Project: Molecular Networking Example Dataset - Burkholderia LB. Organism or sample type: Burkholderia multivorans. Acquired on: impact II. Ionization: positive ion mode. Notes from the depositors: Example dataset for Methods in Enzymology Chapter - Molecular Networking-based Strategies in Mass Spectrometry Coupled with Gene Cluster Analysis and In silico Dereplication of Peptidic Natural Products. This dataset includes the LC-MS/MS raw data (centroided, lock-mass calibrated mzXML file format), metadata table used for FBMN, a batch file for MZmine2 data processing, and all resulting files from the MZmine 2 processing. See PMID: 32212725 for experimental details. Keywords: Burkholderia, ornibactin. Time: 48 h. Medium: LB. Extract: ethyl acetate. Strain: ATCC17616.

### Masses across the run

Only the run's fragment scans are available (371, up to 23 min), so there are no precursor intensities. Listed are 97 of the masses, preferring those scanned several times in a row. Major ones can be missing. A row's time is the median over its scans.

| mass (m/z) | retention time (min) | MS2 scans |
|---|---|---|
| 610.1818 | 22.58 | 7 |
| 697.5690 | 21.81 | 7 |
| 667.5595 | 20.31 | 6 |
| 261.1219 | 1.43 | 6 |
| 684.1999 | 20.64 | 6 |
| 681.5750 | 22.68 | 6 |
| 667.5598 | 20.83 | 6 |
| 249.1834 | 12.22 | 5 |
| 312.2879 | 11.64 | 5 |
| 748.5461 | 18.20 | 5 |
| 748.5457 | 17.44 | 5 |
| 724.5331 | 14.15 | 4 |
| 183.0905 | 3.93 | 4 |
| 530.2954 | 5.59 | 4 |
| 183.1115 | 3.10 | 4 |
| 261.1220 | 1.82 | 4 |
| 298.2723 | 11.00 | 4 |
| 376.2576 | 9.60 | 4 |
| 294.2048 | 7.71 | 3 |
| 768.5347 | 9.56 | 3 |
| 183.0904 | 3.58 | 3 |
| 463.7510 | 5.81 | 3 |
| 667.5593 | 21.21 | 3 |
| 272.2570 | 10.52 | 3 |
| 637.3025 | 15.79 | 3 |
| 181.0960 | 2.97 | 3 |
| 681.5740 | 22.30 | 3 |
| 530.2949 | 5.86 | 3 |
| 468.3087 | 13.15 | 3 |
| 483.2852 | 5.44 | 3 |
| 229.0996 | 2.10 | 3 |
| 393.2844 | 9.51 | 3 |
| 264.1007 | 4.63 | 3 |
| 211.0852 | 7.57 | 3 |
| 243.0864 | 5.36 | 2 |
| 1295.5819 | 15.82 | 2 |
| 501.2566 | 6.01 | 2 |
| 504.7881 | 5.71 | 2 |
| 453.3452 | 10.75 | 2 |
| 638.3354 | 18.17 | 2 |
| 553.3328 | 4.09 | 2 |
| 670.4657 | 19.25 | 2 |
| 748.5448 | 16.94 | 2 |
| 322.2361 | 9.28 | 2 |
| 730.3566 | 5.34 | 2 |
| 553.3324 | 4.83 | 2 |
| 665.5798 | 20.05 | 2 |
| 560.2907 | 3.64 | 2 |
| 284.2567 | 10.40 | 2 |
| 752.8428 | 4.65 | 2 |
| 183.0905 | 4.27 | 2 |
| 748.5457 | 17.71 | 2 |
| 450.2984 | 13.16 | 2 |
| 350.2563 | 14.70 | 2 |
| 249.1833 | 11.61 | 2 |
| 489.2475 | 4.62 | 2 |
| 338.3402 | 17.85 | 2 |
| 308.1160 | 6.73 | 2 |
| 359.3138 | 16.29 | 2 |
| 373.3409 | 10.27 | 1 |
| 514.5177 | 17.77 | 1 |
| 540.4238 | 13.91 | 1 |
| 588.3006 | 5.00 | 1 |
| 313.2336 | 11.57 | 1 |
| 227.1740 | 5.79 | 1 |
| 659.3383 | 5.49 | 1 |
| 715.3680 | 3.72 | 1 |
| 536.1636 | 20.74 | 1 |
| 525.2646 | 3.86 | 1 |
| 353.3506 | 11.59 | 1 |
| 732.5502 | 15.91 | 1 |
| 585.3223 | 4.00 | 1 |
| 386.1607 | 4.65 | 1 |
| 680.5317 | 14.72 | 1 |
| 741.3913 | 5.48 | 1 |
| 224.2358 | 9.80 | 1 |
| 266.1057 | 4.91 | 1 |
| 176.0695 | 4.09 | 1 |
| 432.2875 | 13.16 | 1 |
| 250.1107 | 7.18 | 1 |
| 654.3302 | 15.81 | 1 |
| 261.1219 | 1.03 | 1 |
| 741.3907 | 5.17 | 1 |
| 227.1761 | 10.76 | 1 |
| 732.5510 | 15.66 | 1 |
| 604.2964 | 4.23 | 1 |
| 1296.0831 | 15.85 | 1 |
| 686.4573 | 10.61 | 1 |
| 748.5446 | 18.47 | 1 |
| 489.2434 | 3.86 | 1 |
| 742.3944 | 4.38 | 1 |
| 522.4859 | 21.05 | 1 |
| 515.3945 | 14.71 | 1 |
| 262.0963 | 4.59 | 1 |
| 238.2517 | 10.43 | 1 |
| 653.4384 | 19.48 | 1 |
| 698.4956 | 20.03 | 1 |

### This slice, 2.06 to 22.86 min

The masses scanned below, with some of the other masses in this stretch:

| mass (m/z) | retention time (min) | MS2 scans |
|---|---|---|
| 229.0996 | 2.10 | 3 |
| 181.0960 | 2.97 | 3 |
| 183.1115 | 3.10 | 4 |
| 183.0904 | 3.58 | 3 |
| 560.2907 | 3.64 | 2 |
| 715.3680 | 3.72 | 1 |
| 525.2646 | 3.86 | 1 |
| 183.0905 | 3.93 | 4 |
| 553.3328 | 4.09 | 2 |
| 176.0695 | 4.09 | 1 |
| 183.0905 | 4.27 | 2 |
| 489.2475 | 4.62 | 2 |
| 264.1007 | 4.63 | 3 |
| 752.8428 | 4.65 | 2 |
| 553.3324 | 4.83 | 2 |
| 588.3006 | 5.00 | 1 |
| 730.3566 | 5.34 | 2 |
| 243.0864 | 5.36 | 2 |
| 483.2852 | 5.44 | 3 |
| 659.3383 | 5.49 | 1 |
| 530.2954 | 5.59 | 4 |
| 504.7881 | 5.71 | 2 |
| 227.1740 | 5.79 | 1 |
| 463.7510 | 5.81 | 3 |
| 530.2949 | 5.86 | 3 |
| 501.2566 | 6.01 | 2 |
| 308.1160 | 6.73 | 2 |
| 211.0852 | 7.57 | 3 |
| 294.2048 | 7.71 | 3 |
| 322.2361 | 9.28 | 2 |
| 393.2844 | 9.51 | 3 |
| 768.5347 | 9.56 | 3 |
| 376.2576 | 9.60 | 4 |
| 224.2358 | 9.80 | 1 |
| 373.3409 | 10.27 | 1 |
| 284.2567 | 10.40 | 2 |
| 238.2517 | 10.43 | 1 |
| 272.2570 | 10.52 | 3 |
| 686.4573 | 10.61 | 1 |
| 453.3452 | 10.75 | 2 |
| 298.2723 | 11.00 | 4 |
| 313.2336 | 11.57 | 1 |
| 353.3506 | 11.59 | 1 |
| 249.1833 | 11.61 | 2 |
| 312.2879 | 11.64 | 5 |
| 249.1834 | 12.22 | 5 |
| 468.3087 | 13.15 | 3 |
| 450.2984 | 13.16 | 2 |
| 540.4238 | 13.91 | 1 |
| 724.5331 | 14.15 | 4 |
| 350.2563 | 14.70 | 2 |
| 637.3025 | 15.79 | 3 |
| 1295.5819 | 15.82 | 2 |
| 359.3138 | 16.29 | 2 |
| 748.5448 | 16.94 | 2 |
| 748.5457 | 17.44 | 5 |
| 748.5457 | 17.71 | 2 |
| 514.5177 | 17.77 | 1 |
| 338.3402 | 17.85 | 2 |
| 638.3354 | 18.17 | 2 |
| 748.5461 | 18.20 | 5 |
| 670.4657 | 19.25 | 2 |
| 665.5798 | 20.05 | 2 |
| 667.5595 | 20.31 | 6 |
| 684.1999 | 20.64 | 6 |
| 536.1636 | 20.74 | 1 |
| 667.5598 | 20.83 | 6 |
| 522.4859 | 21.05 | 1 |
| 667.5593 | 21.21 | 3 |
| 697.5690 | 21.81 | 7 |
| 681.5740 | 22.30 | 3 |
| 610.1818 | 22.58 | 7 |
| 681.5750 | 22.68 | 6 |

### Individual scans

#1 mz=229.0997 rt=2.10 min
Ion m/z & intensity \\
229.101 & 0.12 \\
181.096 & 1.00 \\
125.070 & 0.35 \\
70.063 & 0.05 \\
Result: [M+H]+ of C10H16N2O2S; a weak lead is cyclo(methionylpropyl), CSCCC1NC(=O)C2CCCN2C1=O or something close to it. (p = 0.60).
Assigned peaks:
- 70.063 = C4H8N+
- 125.070 = C6H9N2O+
- 181.096 = C9H13N2O2+
- 229.101 = precursor

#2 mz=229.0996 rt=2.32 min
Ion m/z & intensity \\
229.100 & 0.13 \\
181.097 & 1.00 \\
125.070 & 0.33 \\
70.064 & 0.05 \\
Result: [M+H]+ of C10H16N2O2S; a weak lead is cyclo(methionylpropyl), CSCCC1NC(=O)C2CCCN2C1=O or something close to it. (p = 0.60).
Assigned peaks:
- 70.064 = C4H8N+
- 125.070 = C6H9N2O+
- 181.097 = C9H13N2O2+
- 229.100 = precursor

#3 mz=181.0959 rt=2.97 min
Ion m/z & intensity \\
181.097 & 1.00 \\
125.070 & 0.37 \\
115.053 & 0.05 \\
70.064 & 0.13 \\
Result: Best ion formula, uncertain: C9H13N2O2+. (p = 0.78).
Assigned peaks:
- 70.064 = C4H8N+
- 125.070 = C6H9N2O+
- 181.097 = precursor

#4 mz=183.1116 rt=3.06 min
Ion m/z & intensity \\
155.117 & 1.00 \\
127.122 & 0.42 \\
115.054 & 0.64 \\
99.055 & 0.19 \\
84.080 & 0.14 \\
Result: Best ion formula, uncertain: C9H15N2O2+. (p = 0.51).
Assigned peaks:
- 84.080 = C5H10N+
- 99.055 = C4H7N2O+
- 127.122 = C7H15N2+
- 155.117 = C8H15N2O+

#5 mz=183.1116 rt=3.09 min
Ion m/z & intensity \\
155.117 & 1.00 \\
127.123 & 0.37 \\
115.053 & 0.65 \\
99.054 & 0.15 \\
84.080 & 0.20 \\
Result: Best ion formula, uncertain: C9H15N2O2+. (p = 0.51).
Assigned peaks:
- 84.080 = C5H10N+
- 99.054 = C4H7N2O+
- 127.123 = C7H15N2+
- 155.117 = C8H15N2O+

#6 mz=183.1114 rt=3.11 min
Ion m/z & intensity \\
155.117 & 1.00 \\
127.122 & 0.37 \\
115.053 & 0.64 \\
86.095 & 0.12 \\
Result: Best ion formula, uncertain: C9H15N2O2+. (p = 0.51).
Assigned peaks:
- 86.095 = C5H12N+
- 127.122 = C7H15N2+
- 155.117 = C8H15N2O+

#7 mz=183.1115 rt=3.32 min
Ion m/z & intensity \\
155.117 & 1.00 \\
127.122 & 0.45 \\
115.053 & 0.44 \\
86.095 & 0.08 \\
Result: Best ion formula, uncertain: C9H15N2O2+. (p = 0.51).
Assigned peaks:
- 86.095 = C5H12N+
- 127.122 = C7H15N2+
- 155.117 = C8H15N2O+

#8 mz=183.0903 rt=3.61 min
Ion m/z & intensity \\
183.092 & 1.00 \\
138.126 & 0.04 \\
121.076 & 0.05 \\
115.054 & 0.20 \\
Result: [M+H]+ of C12H10N2; a weak lead is Harman, Cc1nccc2c1[nH]c1ccccc12 or something close to it. (p = 0.52).
Assigned peaks:
- 115.054 = C9H7+
- 183.092 = precursor
Possible structures for C12H10N2 [M+H]+ (probability):
- 41% Harman, Cc1nccc2c1[nH]c1ccccc12
- 59% something else

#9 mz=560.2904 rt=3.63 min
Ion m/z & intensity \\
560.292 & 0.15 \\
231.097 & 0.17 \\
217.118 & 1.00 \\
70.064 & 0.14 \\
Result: Best ion formula, uncertain: C24H42N5O10+. (p = 0.74). Class: Polypeptides.
Assigned peaks:
- 70.064 = C4H8N+
- 217.118 = C9H17N2O4+
- 231.097 = C9H15N2O5+
- 560.292 = precursor

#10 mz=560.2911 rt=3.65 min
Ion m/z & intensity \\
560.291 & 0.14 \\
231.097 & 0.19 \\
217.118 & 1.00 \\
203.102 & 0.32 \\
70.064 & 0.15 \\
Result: Best ion formula, uncertain: C24H42N5O10+. (p = 0.74). Class: Polypeptides.
Assigned peaks:
- 70.064 = C4H8N+
- 203.102 = C8H15N2O4+
- 217.118 = C9H17N2O4+
- 231.097 = C9H15N2O5+
- 560.291 = precursor

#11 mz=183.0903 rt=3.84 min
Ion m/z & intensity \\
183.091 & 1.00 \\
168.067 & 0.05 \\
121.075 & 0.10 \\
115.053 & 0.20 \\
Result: [M+H]+ of C12H10N2; a weak lead is Harman, Cc1nccc2c1[nH]c1ccccc12 or something close to it. (p = 0.52).
Assigned peaks:
- 115.053 = C9H7+
- 183.091 = precursor
Possible structures for C12H10N2 [M+H]+ (probability):
- 48% Harman, Cc1nccc2c1[nH]c1ccccc12
- 13% Marinoquinoline A, Cc1nc2ccccc2c2cc[nH]c12
- 39% something else

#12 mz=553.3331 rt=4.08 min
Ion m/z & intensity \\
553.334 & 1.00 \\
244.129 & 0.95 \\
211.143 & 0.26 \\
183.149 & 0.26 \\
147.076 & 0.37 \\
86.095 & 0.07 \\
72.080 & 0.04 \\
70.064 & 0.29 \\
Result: [M+H]+ of C26H44N6O7; a weak lead is CC(C)CC(N)C(=O)N1CCCC1C(=O)NC(C(=O)N1CCCC1C(=O)NC(CCC(N)=O)C(=O)O)C(C)C or something close to it. (p = 0.54).
Assigned peaks:
- 70.064 = C4H8N+
- 72.080 = C4H10N+
- 86.095 = C5H12N+
- 147.076 = C5H11N2O3+
- 183.149 = C10H19N2O+
- 211.143 = C11H19N2O2+
- 244.129 = C10H18N3O4+
- 553.334 = precursor

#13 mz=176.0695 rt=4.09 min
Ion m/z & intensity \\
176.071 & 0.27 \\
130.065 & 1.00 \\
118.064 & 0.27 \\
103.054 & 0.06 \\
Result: C10H10NO2+; most likely C10H9NO2 as [M+H]+. No structure assigned. (p = 0.98).
Assigned peaks:
- 103.054 = C8H7+
- 118.064 = C8H8N+
- 130.065 = C9H8N+
- 176.071 = precursor
Possible structures for C10H9NO2 [M+H]+ (probability):
- 10% Indole-3-acetic acid, O=C(O)Cc1c[nH]c2ccccc12
- 90% something else

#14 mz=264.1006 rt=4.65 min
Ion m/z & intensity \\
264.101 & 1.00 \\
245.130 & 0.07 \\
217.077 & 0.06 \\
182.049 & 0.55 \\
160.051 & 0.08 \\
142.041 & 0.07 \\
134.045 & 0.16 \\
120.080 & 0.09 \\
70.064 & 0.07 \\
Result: Candidate ion formulas, none certain: C9H18N3O4S+, score 0.20. Low-mass fragments fit 70.064 C4H8N+.

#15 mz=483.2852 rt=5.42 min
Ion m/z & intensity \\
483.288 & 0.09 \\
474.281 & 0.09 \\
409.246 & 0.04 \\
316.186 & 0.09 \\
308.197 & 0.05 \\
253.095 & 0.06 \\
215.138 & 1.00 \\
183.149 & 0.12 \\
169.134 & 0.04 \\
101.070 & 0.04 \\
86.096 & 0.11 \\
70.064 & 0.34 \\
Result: Candidate ion formulas, none certain: C28H39N2O5+, score 0.19. Low-mass fragments fit 86.096 C5H12N+, 70.064 C4H8N+. Often a marker: 70.064 (proline immonium); isomers are possible.

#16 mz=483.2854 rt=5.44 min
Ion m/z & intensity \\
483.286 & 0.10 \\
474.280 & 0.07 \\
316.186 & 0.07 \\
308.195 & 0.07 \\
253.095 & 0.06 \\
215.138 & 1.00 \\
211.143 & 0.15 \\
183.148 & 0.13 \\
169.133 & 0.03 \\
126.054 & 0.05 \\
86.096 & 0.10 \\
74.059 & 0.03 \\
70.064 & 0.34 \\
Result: Candidate ion formulas, none certain: C28H39N2O5+, score 0.12. Low-mass fragments fit 86.096 C5H12N+, 70.064 C4H8N+. Often a marker: 70.064 (proline immonium); isomers are possible.

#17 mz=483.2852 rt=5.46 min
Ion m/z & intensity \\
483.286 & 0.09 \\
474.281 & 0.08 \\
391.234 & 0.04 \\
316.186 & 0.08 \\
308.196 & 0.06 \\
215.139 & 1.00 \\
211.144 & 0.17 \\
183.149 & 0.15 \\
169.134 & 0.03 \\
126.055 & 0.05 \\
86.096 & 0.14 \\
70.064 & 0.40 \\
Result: Candidate ion formulas, none certain: C28H39N2O5+, score 0.18. Low-mass fragments fit 86.096 C5H12N+, 70.064 C4H8N+. Often a marker: 70.064 (proline immonium); isomers are possible.

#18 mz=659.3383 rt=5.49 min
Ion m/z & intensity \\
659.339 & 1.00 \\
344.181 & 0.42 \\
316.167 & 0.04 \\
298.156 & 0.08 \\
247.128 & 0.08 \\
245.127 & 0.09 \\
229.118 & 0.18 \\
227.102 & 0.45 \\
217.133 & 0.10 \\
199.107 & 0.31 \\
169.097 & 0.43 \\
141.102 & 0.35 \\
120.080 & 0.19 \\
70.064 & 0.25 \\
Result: The ion is C32H47N6O9+. (p = 1.00). Class: Carboxylic acids and derivatives.
Assigned peaks:
- 70.064 = C4H8N+
- 120.080 = C8H10N+
- 141.102 = C7H13N2O+
- 169.097 = C8H13N2O2+
- 199.107 = C9H15N2O3+
- 217.133 = C13H17N2O+
- 245.127 = C14H17N2O2+
- 659.339 = precursor

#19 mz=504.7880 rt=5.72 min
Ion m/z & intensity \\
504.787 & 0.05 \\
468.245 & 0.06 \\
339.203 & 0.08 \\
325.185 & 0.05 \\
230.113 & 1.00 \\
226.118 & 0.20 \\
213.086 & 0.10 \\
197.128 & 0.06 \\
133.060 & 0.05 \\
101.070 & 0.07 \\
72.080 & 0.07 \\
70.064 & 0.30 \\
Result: Low-mass fragments fit 101.070 C4H9N2O+, 72.080 C4H10N+, 70.064 C4H8N+. Often a marker: 70.064 (proline immonium); isomers are possible.

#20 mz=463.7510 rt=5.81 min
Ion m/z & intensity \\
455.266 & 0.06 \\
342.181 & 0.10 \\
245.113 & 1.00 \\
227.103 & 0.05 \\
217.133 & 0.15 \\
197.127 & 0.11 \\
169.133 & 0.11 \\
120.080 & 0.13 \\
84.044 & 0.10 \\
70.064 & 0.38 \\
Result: Low-mass fragments fit 120.080 C8H10N+, 70.064 C4H8N+. Often a marker: 70.064 (proline immonium); isomers are possible.

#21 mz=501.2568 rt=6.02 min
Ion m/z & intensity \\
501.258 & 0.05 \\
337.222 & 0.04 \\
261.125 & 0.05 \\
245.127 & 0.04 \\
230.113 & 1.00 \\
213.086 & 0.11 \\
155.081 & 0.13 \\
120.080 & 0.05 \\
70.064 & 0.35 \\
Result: Low-mass fragments fit 120.080 C8H10N+, 70.064 C4H8N+. Often a marker: 70.064 (proline immonium); isomers are possible.

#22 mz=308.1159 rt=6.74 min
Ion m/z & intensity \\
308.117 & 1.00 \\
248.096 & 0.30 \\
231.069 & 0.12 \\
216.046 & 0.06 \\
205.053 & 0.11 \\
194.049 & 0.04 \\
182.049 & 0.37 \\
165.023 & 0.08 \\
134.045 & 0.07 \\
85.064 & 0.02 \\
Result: C13H18N5O2S+; most likely C13H17N5O2S as [M+H]+. No structure assigned. (p = 0.80).
Assigned peaks:
- 85.064 = C5H9O+
- 134.045 = C5H4N5+
- 165.023 = C6H5N4S+
- 182.049 = C6H8N5S+
- 194.049 = C7H8N5S+
- 205.053 = C9H9N4S+
- 231.069 = C11H11N4S+
- 248.096 = C11H14N5S+
- 308.117 = precursor
Possible structures for C13H17N5O2S [M+H]+ (probability):
- 17% CSc1nc(NCC=C(C)COC(C)=O)c2[nH]cnc2n1 (in silico)
- 83% something else

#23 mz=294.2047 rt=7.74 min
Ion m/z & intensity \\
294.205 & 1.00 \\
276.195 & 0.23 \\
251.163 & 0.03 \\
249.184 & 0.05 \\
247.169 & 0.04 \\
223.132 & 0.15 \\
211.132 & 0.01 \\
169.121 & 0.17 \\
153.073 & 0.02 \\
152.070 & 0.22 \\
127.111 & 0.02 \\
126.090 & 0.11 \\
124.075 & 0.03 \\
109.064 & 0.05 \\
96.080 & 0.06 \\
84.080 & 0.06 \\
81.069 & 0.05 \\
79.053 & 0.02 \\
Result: The ion is C17H28NO3+. (p = 1.00).
Assigned peaks:
- 79.053 = C6H7+
- 81.069 = C6H9+
- 84.080 = C5H10N+
- 96.080 = C6H10N+
- 109.064 = C7H9O+
- 124.075 = C7H10NO+
- 126.090 = C7H12NO+
- 127.111 = C8H15O+
- 152.070 = C8H10NO2+
- 169.121 = C10H17O2+
- 211.132 = C12H19O3+
- 223.132 = C13H19O3+
- 247.169 = C16H23O2+
- 249.184 = C16H25O2+
- 251.163 = C15H23O3+
- 276.195 = C17H26NO2+
- 294.205 = precursor

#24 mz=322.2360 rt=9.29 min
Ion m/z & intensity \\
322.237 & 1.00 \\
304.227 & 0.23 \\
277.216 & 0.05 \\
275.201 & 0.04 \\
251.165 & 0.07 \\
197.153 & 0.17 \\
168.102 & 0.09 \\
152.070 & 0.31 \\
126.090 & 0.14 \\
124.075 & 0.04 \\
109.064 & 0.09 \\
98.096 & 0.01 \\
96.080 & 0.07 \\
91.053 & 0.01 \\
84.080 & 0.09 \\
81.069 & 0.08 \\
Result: C19H32NO3+; most likely C19H31NO3 as [M+H]+. No structure assigned. (p = 0.73).
Assigned peaks:
- 81.069 = C6H9+
- 84.080 = C5H10N+
- 91.053 = C7H7+
- 96.080 = C6H10N+
- 98.096 = C6H12N+
- 109.064 = C7H9O+
- 124.075 = C7H10NO+
- 126.090 = C7H12NO+
- 152.070 = C8H10NO2+
- 168.102 = C9H14NO2+
- 197.153 = C12H21O2+
- 275.201 = C18H27O2+
- 277.216 = C18H29O2+
- 304.227 = C19H30NO2+
- 322.237 = precursor

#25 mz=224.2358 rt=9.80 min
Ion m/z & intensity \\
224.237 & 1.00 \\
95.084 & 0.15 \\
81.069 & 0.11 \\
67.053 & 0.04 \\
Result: The ion is C15H30N+. (p = 0.99).
Assigned peaks:
- 67.053 = C5H7+
- 81.069 = C6H9+
- 95.084 = C7H11+
- 224.237 = precursor

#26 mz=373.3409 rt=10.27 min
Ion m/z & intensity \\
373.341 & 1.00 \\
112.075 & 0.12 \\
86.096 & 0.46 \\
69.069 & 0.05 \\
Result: C21H45N2O3+; most likely C21H44N2O3 as [M+H]+. No structure assigned. (p = 0.70).
Assigned peaks:
- 69.069 = C5H9+
- 86.096 = C5H12N+
- 112.075 = C6H10NO+
- 373.341 = precursor

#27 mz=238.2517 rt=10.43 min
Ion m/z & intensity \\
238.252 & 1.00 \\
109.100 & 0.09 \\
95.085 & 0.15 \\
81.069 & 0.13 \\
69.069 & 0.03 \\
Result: The ion is C16H32N+. (p = 1.00).
Assigned peaks:
- 69.069 = C5H9+
- 81.069 = C6H9+
- 95.085 = C7H11+
- 109.100 = C8H13+
- 238.252 = precursor

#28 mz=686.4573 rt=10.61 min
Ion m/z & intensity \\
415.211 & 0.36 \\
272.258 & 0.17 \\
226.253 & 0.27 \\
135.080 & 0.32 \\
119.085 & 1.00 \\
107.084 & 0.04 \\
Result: Candidate ion formulas, none certain: C40H64NO8+, score 0.10.

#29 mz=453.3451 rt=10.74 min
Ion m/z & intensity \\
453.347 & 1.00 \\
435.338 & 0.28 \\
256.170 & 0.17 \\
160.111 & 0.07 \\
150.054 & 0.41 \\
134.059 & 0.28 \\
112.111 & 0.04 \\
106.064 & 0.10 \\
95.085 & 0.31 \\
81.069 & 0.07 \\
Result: The ion is C29H45N2O2+. (p = 0.98).
Assigned peaks:
- 81.069 = C6H9+
- 95.085 = C7H11+
- 106.064 = C7H8N+
- 112.111 = C7H14N+
- 134.059 = C8H8NO+
- 150.054 = C8H8NO2+
- 160.111 = C11H14N+
- 256.170 = C17H22NO+
- 435.338 = C29H43N2O+
- 453.347 = precursor

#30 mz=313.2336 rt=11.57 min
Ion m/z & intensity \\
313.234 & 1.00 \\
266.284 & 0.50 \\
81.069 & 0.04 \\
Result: Best ion formula, uncertain: C18H33O4+. This ion alone may not settle the call.

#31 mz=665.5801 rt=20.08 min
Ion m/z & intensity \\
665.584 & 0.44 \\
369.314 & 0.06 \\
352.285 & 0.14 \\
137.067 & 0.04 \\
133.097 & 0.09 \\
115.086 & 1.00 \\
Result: C40H77N2O5+; most likely C40H76N2O5 as [M+H]+. No structure assigned. (p = 0.99). Class: Carboxylic acids and derivatives.
Assigned peaks:
- 115.086 = C5H11N2O+
- 133.097 = C5H13N2O2+
- 665.584 = precursor
Possible structures for C40H76N2O5 [M+H]+ (probability):
- 11% CCCCCCC=CCCCCCCCC(=O)OC(CCCCCCCCCC)CCCCCCCC(=O)NC(CCCN)C(=O)O
- 6% CCCCCCCCCCCCCC(CC(=O)NC(CCCN)C(=O)O)OC(=O)CCCCCCCCCC1CC1CCCCCC
- 6% CCCCCCCCCC=CCCCCCCCC(=O)OC(CCCCCCCC)CCCCCCC(=O)NC(CCCN)C(=O)O
- 5% CCCCCCCCC=CCCCC(CCCCCCCC(=O)NC(CCCN)C(=O)O)OC(=O)CCCCCCCCCCCC
- 72% something else

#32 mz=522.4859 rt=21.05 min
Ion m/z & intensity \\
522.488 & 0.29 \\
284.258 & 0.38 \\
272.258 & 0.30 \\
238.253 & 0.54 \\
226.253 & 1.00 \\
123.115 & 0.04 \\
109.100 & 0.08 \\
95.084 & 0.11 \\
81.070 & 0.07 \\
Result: Candidate ion formulas, none certain: C33H64NO3+, score 0.84. Top candidate: [M+H]+ of C33H63NO3. Assuming C33H64NO3+: fragments: 284.258 C17H34NO2+, 272.258 C16H34NO2+, 238.253 C16H32N+, 226.253 C15H32N+, 109.100 C8H13+, 95.084 C7H11+, 81.070 C6H9+.

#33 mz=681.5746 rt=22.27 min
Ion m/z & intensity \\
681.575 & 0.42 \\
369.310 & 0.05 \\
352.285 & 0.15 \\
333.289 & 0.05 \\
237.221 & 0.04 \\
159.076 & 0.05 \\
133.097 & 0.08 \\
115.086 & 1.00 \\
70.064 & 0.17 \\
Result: [M+H]+ of C40H76N2O6; a weak lead is CCCCCCCCCCCCCC(CC(=O)NC(CCCN)C(=O)O)OC(=O)CC(O)CCCCCCCC1CC1CCCCCC or something close to it. (p = 0.52). Class: Carboxylic acids and derivatives.
Assigned peaks:
- 70.064 = C4H8N+
- 115.086 = C5H11N2O+
- 133.097 = C5H13N2O2+
- 159.076 = C6H11N2O3+
- 237.221 = C16H29O+
- 333.289 = C21H37N2O+
- 352.285 = C21H38NO3+
- 681.575 = precursor

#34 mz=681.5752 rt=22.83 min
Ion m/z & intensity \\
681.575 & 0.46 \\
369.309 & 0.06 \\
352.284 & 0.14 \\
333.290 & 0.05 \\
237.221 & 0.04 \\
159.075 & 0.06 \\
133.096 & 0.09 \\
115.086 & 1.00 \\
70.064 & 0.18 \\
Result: [M+H]+ of C40H76N2O6; a weak lead is CCCCCCCCCCCCCC(CC(=O)NC(CCCN)C(=O)O)OC(=O)CC(O)CCCCCCCC1CC1CCCCCC or something close to it. (p = 0.52). Class: Carboxylic acids and derivatives.
Assigned peaks:
- 70.064 = C4H8N+
- 115.086 = C5H11N2O+
- 133.096 = C5H13N2O2+
- 159.075 = C6H11N2O3+
- 237.221 = C16H29O+
- 333.290 = C21H37N2O+
- 352.284 = C21H38NO3+
- 681.575 = precursor

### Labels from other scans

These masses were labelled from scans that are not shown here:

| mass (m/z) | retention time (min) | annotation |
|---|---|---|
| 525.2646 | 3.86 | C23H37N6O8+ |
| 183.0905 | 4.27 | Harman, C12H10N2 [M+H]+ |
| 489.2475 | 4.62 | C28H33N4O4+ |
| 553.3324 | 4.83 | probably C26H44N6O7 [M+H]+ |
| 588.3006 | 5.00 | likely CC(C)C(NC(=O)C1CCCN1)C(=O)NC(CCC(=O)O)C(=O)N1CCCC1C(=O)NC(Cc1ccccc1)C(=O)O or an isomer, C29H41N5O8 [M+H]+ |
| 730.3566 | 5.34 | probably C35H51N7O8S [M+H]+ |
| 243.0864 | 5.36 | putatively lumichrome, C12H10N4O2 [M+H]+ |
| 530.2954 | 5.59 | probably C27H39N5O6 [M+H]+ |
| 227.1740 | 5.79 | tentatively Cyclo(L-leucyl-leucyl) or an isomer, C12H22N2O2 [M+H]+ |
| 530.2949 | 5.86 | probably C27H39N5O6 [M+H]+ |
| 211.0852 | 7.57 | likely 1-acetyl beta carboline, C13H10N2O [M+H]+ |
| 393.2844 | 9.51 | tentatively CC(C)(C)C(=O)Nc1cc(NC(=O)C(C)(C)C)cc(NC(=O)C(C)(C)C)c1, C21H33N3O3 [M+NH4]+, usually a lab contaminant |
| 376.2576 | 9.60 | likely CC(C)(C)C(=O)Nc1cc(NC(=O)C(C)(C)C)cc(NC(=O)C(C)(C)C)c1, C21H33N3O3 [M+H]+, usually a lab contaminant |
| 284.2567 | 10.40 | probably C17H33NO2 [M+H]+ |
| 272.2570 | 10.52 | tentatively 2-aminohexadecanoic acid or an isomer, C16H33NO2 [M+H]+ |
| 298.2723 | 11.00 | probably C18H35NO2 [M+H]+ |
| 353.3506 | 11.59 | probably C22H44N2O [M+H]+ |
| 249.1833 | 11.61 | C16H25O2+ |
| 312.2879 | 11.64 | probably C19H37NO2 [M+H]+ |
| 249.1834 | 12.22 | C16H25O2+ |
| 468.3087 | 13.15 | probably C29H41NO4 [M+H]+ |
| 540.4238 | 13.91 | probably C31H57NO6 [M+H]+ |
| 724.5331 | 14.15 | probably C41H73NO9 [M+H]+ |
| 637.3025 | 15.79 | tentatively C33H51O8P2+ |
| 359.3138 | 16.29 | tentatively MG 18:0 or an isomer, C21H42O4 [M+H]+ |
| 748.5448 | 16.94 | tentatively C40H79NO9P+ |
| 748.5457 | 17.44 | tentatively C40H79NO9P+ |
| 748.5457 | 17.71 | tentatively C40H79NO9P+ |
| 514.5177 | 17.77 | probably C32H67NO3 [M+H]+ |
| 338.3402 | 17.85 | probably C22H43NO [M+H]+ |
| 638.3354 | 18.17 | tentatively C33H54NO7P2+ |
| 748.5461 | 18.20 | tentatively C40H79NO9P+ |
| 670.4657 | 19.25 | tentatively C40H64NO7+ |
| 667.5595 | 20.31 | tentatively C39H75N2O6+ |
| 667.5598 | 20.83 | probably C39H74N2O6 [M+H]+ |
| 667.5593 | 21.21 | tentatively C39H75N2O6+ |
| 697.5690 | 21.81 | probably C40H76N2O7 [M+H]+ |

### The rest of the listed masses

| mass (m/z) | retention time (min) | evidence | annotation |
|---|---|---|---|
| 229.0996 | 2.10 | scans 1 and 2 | tentatively cyclo(methionylpropyl) or an isomer, C10H16N2O2S [M+H]+ |
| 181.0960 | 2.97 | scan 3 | tentatively C9H13N2O2+ |
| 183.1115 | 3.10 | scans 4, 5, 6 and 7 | tentatively C9H15N2O2+ |
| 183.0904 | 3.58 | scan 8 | tentatively Harman or an isomer, C12H10N2 [M+H]+ |
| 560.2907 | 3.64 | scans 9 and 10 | tentatively C24H42N5O10+ |
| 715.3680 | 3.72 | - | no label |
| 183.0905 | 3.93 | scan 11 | tentatively Harman or an isomer, C12H10N2 [M+H]+ |
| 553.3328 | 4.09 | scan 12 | tentatively CC(C)CC(N)C(=O)N1CCCC1C(=O)NC(C(=O)N1CCCC1C(=O)NC(CCC(N)=O)C(=O)O)C(C)C or an isomer, C26H44N6O7 [M+H]+ |
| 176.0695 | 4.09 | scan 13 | probably C10H9NO2 [M+H]+ |
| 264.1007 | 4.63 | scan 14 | no label |
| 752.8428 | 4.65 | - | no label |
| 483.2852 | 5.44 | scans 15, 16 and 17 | no label |
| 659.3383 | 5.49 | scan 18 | C32H47N6O9+ |
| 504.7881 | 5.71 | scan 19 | no label |
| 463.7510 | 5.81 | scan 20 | no label |
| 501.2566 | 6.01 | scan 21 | no label |
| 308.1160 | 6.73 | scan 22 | probably C13H17N5O2S [M+H]+ |
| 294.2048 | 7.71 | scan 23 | C17H28NO3+ |
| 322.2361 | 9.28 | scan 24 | probably C19H31NO3 [M+H]+ |
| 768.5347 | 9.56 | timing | probably [2M+NH4]+ of the molecule that gives 376.2576 (C21H33N3O3), usually a lab contaminant |
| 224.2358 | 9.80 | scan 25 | C15H30N+ |
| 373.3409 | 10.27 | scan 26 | probably C21H44N2O3 [M+H]+ |
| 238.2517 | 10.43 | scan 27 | C16H32N+ |
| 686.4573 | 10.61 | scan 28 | no label |
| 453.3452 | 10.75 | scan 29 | C29H45N2O2+ |
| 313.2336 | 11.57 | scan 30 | tentatively C18H33O4+ |
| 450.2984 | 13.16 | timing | probably [M+H-H2O]+ of the molecule that gives 468.3087 (C29H41NO4) |
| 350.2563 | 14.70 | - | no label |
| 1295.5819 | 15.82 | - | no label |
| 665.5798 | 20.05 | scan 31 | probably C40H76N2O5 [M+H]+ |
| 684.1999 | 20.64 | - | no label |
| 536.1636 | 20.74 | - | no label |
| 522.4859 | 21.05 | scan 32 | no label |
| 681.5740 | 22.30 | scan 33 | tentatively CCCCCCCCCCCCCC(CC(=O)NC(CCCN)C(=O)O)OC(=O)CC(O)CCCCCCCC1CC1CCCCCC or an isomer, C40H76N2O6 [M+H]+ |
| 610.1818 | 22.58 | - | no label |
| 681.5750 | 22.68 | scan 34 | tentatively CCCCCCCCCCCCCC(CC(=O)NC(CCCN)C(=O)O)OC(=O)CC(O)CCCCCCCC1CC1CCCCCC or an isomer, C40H76N2O6 [M+H]+ |

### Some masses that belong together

- At 9.60 min, 2 masses probably come from one molecule, likely CC(C)(C)C(=O)Nc1cc(NC(=O)C(C)(C)C)cc(NC(=O)C(C)(C)C)c1 (C21H33N3O3), usually a lab contaminant: 376.2576 [M+H]+ and 768.5347 [2M+NH4]+.
- At 13.15 min, 2 masses probably come from one molecule, C29H41NO4: 468.3087 [M+H]+ and 450.2984 [M+H-H2O]+.